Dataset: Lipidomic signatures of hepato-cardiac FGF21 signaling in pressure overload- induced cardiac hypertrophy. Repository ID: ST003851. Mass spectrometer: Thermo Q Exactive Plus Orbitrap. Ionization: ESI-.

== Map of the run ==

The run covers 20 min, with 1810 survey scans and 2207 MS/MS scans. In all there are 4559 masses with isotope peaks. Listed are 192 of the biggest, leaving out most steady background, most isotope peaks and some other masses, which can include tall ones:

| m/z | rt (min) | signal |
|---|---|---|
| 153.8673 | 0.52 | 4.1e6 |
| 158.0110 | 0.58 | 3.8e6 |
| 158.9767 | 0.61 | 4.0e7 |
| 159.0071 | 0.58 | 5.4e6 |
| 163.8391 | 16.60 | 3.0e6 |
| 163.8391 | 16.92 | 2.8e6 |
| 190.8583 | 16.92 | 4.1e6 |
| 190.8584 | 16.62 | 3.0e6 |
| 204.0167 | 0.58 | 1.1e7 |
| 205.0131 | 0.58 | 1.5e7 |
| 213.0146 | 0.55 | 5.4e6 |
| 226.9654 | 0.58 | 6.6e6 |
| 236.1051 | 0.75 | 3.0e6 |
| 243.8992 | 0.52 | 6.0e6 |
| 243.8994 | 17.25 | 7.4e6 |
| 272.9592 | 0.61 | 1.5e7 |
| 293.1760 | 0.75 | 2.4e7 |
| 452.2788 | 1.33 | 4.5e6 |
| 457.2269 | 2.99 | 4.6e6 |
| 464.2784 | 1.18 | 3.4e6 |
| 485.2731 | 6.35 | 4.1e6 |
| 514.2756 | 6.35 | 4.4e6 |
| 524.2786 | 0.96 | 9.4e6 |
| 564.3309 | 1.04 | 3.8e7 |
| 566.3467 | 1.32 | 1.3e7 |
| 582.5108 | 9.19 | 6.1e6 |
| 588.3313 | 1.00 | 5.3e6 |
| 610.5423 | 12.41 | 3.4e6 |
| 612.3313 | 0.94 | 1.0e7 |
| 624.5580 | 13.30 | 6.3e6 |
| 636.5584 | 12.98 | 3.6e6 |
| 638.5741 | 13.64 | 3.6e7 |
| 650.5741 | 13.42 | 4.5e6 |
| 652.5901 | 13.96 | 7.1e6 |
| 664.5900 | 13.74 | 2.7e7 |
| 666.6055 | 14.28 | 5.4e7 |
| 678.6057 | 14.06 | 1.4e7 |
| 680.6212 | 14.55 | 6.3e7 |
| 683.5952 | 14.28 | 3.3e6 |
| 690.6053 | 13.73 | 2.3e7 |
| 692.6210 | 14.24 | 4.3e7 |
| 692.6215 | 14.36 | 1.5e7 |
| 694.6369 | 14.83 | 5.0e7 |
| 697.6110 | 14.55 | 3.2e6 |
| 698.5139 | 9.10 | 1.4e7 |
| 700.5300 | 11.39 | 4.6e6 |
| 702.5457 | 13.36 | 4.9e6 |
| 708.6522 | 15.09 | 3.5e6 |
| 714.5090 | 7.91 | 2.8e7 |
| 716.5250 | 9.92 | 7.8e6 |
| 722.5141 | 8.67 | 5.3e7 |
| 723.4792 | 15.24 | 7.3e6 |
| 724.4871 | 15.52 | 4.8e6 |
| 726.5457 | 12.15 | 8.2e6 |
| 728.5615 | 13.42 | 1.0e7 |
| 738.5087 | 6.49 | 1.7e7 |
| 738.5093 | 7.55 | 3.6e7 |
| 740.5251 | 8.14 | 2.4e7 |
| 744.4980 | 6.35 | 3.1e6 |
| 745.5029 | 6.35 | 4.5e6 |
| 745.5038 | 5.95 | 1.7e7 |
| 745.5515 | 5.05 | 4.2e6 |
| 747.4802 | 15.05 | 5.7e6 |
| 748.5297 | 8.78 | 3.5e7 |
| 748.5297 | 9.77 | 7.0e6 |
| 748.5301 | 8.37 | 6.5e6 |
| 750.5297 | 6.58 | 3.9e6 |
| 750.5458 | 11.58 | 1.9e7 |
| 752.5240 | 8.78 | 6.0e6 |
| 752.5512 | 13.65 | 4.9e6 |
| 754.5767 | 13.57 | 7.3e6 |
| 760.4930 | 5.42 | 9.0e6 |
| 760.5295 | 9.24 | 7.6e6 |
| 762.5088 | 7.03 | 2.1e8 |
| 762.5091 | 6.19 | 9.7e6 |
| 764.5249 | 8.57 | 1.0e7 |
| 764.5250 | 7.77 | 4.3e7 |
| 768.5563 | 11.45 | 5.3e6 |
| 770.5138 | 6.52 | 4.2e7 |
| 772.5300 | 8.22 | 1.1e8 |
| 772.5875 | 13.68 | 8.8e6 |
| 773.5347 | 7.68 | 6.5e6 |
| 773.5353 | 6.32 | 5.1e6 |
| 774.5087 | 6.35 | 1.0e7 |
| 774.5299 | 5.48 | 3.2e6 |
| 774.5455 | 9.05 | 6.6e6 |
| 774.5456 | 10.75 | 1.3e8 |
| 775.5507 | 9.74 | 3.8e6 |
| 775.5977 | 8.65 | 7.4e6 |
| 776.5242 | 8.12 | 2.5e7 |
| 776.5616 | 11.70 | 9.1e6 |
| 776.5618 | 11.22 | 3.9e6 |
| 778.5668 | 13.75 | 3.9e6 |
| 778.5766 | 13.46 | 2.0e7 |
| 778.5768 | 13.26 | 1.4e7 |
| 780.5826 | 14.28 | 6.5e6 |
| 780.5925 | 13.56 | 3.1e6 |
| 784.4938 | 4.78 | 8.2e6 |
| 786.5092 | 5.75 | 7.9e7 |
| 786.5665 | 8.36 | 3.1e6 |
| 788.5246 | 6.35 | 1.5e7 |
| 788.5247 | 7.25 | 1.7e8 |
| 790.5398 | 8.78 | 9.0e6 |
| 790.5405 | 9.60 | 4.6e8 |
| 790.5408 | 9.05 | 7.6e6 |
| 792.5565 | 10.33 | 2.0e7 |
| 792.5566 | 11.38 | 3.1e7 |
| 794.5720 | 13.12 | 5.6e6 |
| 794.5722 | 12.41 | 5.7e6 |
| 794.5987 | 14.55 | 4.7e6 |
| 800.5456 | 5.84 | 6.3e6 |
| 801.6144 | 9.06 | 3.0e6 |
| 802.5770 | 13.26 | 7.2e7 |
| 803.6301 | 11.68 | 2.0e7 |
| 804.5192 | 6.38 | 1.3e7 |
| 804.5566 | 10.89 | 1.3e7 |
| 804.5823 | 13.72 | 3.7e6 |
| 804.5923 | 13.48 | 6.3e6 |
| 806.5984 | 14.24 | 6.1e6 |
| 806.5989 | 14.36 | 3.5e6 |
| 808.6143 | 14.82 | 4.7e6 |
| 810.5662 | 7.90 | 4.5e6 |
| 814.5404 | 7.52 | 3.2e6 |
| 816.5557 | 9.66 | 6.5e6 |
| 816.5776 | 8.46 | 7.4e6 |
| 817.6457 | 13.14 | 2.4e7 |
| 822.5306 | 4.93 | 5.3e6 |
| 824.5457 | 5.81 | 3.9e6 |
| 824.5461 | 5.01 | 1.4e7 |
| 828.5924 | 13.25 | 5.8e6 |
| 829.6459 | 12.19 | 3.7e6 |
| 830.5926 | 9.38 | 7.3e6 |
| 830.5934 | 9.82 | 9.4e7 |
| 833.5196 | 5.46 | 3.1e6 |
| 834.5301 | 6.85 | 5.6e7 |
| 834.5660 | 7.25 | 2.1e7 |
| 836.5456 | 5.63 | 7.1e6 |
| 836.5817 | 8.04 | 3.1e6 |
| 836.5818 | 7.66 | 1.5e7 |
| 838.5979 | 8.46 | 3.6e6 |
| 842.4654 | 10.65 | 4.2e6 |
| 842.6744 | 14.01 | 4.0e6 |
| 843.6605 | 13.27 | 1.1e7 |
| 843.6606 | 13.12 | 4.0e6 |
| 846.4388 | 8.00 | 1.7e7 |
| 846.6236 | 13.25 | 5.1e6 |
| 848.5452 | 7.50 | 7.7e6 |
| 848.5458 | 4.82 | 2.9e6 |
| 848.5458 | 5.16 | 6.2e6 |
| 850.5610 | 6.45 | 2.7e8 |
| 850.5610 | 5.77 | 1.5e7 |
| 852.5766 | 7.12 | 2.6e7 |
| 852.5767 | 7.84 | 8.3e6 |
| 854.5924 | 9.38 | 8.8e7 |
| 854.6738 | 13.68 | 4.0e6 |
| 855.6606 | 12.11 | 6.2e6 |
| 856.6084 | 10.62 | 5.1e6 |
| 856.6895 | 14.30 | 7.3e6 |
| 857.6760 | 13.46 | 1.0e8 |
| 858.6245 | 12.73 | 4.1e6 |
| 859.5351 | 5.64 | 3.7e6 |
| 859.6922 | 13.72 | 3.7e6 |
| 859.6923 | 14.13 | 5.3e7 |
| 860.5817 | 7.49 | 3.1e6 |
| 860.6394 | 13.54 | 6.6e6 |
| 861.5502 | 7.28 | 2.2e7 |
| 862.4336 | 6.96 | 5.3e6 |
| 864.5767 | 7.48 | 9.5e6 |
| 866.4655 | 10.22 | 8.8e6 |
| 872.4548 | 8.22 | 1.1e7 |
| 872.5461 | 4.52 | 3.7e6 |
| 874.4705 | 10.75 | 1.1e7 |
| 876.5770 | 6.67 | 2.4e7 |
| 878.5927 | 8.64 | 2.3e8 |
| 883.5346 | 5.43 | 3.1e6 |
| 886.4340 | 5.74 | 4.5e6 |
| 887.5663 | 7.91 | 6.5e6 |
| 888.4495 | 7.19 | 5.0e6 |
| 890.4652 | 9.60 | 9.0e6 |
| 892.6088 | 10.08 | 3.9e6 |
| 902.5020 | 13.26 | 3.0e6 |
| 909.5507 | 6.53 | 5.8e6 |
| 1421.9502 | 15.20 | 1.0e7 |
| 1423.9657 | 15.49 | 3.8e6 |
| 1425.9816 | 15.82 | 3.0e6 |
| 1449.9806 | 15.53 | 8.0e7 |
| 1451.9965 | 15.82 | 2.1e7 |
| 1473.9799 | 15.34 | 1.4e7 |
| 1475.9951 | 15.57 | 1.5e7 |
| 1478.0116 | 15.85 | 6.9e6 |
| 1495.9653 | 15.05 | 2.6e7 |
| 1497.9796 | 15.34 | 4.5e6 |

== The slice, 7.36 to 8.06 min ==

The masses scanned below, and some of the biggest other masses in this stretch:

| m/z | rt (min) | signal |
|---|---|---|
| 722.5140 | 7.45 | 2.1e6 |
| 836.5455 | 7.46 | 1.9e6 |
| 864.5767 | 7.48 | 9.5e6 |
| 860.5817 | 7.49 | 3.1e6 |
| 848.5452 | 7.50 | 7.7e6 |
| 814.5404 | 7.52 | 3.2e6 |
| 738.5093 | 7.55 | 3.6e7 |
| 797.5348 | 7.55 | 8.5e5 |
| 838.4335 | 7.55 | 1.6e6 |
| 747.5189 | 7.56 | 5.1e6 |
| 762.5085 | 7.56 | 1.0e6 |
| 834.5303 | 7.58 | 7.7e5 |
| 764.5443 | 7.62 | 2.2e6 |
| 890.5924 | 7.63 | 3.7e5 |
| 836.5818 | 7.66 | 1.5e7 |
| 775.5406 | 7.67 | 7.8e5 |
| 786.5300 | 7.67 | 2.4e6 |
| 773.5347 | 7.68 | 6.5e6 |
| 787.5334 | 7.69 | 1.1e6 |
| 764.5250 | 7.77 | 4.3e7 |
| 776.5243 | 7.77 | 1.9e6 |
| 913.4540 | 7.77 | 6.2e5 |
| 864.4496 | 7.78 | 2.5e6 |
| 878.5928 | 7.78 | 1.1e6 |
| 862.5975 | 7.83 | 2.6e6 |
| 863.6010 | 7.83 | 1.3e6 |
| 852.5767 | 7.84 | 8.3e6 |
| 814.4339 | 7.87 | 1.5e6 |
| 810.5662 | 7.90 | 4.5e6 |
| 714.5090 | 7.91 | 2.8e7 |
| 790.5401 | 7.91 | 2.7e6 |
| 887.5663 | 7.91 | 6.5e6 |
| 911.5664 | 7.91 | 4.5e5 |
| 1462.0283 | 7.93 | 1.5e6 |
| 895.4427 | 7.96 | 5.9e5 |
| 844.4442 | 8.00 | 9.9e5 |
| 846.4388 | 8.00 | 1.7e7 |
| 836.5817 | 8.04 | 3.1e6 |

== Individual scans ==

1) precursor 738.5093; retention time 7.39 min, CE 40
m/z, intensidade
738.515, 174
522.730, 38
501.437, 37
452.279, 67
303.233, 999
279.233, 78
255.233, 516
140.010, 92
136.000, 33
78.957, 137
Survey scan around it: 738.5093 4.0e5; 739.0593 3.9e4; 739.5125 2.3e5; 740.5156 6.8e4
phosphatidylethanolamine; PE 16:0_20:4; C41H74NO8P; [M-H]-.
Annotated peaks:
- 255.233: C16H31O2-
- 279.233: C18H31O2-
- 303.233: C20H31O2-
- 452.279: C21H43NO7P-
- 738.515: C41H73NO8P- precursor

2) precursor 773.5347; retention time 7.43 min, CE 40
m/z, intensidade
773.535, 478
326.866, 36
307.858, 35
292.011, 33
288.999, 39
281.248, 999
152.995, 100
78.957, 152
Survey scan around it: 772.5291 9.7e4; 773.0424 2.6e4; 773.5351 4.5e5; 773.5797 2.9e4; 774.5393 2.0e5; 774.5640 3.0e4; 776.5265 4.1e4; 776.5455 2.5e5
Lipid: PG 18:1_18:1 (C42H79O10P, [M-H]-).
Annotated peaks:
- 281.248: C18H33O2-
- 773.535: C42H78O10P- precursor

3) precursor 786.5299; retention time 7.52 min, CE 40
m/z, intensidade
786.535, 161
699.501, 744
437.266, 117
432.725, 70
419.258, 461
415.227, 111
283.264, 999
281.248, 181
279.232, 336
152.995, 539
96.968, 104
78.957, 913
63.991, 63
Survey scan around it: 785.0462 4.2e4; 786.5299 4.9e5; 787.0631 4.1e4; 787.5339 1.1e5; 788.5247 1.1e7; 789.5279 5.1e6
C42H77NO10P-; most likely C42H78NO10P as [M-H]-. No structure assigned. Estimated probability 0.99. Class: Glycerophospholipids.
Annotated peaks:
- 152.995: C3H6O5P-
- 279.232: C18H31O2-
- 281.248: C18H33O2-
- 283.264: C18H35O2-
- 415.227: C28H31O3-
- 419.258: C28H35O3-
- 437.266: C21H42O7P-
- 786.535: C42H77NO10P- precursor

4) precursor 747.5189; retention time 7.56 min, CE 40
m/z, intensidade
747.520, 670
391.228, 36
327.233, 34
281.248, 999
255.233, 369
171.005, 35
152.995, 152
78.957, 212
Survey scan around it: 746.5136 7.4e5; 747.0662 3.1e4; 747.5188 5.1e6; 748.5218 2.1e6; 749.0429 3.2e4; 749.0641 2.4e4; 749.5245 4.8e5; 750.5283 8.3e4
Fragments are those of a phosphatidylglycerol (or its isomer BMP). Mass fits PG 16:0_18:1, C40H77O10P, as [M-H]-.
Annotated peaks:
- 152.995: C3H6O5P-
- 255.233: C16H31O2-
- 281.248: C18H33O2-
- 747.520: C40H76O10P- precursor

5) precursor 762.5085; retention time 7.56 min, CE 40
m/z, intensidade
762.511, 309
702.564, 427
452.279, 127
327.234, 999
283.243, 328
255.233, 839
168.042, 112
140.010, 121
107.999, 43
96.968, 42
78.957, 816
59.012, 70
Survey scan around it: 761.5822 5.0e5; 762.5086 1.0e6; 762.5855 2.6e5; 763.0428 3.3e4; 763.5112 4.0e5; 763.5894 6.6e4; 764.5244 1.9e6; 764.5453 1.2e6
PE 16:0_22:6, C43H74NO8P, [M-H]-; phosphatidylethanolamine by its class-specific fragments.
Annotated peaks:
- 168.042: C4H11NO4P-
- 255.233: C16H31O2-
- 283.243: C21H31-
- 327.234: C22H31O2-
- 452.279: C21H43NO7P-
- 762.511: C43H73NO8P- precursor

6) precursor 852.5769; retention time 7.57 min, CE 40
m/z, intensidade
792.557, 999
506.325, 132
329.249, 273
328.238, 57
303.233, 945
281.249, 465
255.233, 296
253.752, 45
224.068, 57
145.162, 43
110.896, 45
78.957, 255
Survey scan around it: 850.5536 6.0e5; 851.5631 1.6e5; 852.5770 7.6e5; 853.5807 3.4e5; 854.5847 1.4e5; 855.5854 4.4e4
Fragments are those of a phosphatidylcholine. Mass fits PC 38:5, C46H82NO8P, as [M+HCOO]-.
Annotated peaks:
- 255.233: C16H31O2-
- 281.249: C18H33O2-
- 303.233: C20H31O2-
- 329.249: C22H33O2-
- 506.325: C25H49NO7P-

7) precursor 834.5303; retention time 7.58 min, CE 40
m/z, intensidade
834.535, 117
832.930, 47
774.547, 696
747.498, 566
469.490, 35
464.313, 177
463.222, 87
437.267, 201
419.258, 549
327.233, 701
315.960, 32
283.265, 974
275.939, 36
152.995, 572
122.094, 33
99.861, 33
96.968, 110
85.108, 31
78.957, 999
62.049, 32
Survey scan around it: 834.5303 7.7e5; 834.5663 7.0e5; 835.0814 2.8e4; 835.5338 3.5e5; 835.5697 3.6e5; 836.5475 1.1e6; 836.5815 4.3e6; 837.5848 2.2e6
Level 3: PS 18:0_22:6 | C46H78NO10P | [M-H]-.
Annotated peaks:
- 327.233: C22H31O2-
- 419.258: C28H35O3-
- 437.267: C21H42O7P-
- 464.313: C23H47NO6P-
- 834.535: C46H77NO10P- precursor

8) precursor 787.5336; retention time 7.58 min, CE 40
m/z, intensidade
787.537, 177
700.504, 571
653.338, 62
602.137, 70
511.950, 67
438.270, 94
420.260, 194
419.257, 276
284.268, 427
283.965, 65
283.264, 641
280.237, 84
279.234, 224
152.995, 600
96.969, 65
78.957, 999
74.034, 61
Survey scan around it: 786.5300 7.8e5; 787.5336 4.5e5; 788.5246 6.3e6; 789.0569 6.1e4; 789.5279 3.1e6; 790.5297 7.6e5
The ion is C42H77NO10P-. The selected precursor is its M+1 isotope peak.

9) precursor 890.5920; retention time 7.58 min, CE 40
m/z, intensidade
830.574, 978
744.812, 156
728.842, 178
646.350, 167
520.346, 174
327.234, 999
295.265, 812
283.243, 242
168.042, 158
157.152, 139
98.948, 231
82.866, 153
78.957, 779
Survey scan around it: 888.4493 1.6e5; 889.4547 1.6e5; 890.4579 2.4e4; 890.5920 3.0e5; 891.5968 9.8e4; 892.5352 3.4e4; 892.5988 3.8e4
Level 3: PC 19:1_22:6 | C49H84NO8P | [M+HCOO]-.
Annotated peaks:
- 283.243: C21H31-
- 295.265: C19H35O2-
- 646.350: C35H53NO8P-

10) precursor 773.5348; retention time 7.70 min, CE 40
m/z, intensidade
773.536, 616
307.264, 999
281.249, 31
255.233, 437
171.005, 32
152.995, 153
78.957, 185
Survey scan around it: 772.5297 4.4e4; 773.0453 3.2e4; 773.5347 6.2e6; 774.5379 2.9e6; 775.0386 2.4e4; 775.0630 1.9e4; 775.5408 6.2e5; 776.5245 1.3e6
The fragments point to phosphatidylglycerol (or its isomer BMP): PG 16:0_20:2, C42H79O10P, [M-H]-.
Annotated peaks:
- 152.995: C3H6O5P-
- 255.233: C16H31O2-
- 307.264: C20H35O2-
- 773.536: C42H78O10P- precursor

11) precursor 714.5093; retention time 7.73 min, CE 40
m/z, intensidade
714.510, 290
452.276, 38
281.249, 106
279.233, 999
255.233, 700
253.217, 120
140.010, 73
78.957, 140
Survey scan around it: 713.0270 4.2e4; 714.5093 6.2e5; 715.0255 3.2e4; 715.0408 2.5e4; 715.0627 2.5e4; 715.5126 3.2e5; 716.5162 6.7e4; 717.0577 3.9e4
Lipid: PE 16:0_18:2 (C39H74NO8P, [M-H]-).
Annotated peaks:
- 253.217: C16H29O2-
- 255.233: C16H31O2-
- 279.233: C18H31O2-
- 281.249: C18H33O2-
- 714.510: C39H73NO8P- precursor

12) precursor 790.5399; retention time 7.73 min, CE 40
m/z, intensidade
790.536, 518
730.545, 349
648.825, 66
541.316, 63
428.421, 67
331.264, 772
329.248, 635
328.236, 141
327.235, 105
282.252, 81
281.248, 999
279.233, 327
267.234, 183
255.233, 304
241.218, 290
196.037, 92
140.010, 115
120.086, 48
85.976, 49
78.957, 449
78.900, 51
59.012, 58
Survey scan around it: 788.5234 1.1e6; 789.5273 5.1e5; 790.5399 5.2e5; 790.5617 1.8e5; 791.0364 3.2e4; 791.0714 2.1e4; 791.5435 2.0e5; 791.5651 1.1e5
phosphatidylethanolamine; PE 40:6; C45H78NO8P; [M-H]-. Only the total of carbons and double bonds is known.
Annotated peaks:
- 140.010: C6H4O4-•
- 196.037: C5H11NO5P-
- 241.218: C15H29O2-
- 255.233: C16H31O2-
- 279.233: C18H31O2-
- 281.248: C18H33O2-
- 329.248: C22H33O2-
- 331.264: C22H35O2-
- 790.536: C45H77NO8P- precursor

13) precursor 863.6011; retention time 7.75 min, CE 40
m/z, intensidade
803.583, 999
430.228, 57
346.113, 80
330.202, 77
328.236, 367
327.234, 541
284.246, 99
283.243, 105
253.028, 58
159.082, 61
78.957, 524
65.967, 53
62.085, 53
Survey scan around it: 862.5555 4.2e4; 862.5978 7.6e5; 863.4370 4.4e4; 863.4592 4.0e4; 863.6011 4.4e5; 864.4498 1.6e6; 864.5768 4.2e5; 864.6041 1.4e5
[M+HCOO]- of PC O-40:7, C48H84NO7P. The selected precursor is its M+1 isotope peak. Estimated probability 0.90.

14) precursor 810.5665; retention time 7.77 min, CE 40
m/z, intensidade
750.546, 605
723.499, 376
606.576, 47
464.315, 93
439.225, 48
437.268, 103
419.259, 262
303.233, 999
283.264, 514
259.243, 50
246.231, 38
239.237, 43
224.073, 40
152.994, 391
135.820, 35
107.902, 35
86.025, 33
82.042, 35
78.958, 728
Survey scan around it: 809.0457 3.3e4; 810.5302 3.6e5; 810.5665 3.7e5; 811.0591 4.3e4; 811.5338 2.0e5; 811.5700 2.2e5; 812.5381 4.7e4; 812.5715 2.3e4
C45H81NO9P-; most likely C44H80NO7P as [M+HCOO]-. No structure assigned. Estimated probability 0.95. Class: Glycerophospholipids.
Annotated peaks:
- 239.237: C16H31O-
- 259.243: C19H31-
- 283.264: C18H35O2-
- 303.233: C20H31O2-
- 419.259: C28H35O3-
- 437.268: C28H37O4-
- 439.225: C23H36O6P-
- 464.315: C23H47NO6P-
- 723.499: C44H70NO5P-•

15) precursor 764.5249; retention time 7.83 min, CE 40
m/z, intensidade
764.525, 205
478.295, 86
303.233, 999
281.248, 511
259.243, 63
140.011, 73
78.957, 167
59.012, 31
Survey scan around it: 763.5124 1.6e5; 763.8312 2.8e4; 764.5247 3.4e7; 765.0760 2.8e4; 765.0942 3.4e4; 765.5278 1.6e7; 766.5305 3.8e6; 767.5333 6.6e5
PE 18:1_20:4, C43H76NO8P, [M-H]-; phosphatidylethanolamine by its class-specific fragments.
Annotated peaks:
- 140.011: C2H7NO4P-
- 259.243: C19H31-
- 281.248: C18H33O2-
- 303.233: C20H31O2-
- 764.525: C43H75NO8P- precursor

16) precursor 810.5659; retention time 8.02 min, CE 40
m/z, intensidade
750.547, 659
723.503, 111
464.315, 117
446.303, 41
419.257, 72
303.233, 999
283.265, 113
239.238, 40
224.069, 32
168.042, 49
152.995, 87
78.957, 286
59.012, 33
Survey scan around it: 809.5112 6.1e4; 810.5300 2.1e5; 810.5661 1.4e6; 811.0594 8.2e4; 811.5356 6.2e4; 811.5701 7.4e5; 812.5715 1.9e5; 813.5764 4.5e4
C45H81NO9P-; most likely C44H80NO7P as [M+HCOO]-. No structure assigned.

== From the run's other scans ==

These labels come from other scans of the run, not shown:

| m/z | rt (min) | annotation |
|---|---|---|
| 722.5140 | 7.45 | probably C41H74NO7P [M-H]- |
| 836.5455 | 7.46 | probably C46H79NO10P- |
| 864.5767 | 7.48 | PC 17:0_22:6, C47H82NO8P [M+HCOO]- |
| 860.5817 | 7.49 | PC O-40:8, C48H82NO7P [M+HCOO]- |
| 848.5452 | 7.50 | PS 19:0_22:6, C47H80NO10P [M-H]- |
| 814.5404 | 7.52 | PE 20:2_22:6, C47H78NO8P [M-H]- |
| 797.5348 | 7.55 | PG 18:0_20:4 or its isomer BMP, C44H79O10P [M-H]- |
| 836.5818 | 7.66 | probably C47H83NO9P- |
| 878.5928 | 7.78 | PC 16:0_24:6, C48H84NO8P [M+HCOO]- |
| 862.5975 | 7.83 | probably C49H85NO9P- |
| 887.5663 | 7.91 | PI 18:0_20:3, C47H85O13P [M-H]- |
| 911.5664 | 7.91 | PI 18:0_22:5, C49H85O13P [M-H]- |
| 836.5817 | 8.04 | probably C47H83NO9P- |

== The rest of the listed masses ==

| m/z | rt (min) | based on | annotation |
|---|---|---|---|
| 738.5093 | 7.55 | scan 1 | PE 16:0_20:4, C41H74NO8P [M-H]- |
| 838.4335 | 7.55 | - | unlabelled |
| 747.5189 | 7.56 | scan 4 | PG 16:0_18:1 or its isomer BMP, C40H77O10P [M-H]- |
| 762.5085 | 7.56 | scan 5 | PE 16:0_22:6, C43H74NO8P [M-H]- |
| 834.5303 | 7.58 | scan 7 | PS 18:0_22:6, C46H78NO10P [M-H]- |
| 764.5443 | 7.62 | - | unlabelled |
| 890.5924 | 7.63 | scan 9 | PC 19:1_22:6, C49H84NO8P [M+HCOO]- |
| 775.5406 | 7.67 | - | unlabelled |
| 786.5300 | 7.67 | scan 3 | probably C42H78NO10P [M-H]- |
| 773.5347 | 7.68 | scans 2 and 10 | PG 18:1_18:1 or its isomer BMP, C42H79O10P [M-H]- |
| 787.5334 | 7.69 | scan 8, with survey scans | probably an isotope peak of 786.5300 |
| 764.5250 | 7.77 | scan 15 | PE 18:1_20:4, C43H76NO8P [M-H]- |
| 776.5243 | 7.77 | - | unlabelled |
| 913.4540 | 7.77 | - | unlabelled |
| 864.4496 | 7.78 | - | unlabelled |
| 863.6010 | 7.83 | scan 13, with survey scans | probably an isotope peak of 862.5975 |
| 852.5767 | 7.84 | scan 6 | PC 38:5, C46H82NO8P [M+HCOO]- |
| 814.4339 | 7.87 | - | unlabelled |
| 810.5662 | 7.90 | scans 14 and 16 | probably C44H80NO7P [M+HCOO]- |
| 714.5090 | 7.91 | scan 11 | PE 16:0_18:2, C39H74NO8P [M-H]- |
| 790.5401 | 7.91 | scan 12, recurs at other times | PE 40:6, C45H78NO8P [M-H]- (perhaps background, or a peak's tail) |
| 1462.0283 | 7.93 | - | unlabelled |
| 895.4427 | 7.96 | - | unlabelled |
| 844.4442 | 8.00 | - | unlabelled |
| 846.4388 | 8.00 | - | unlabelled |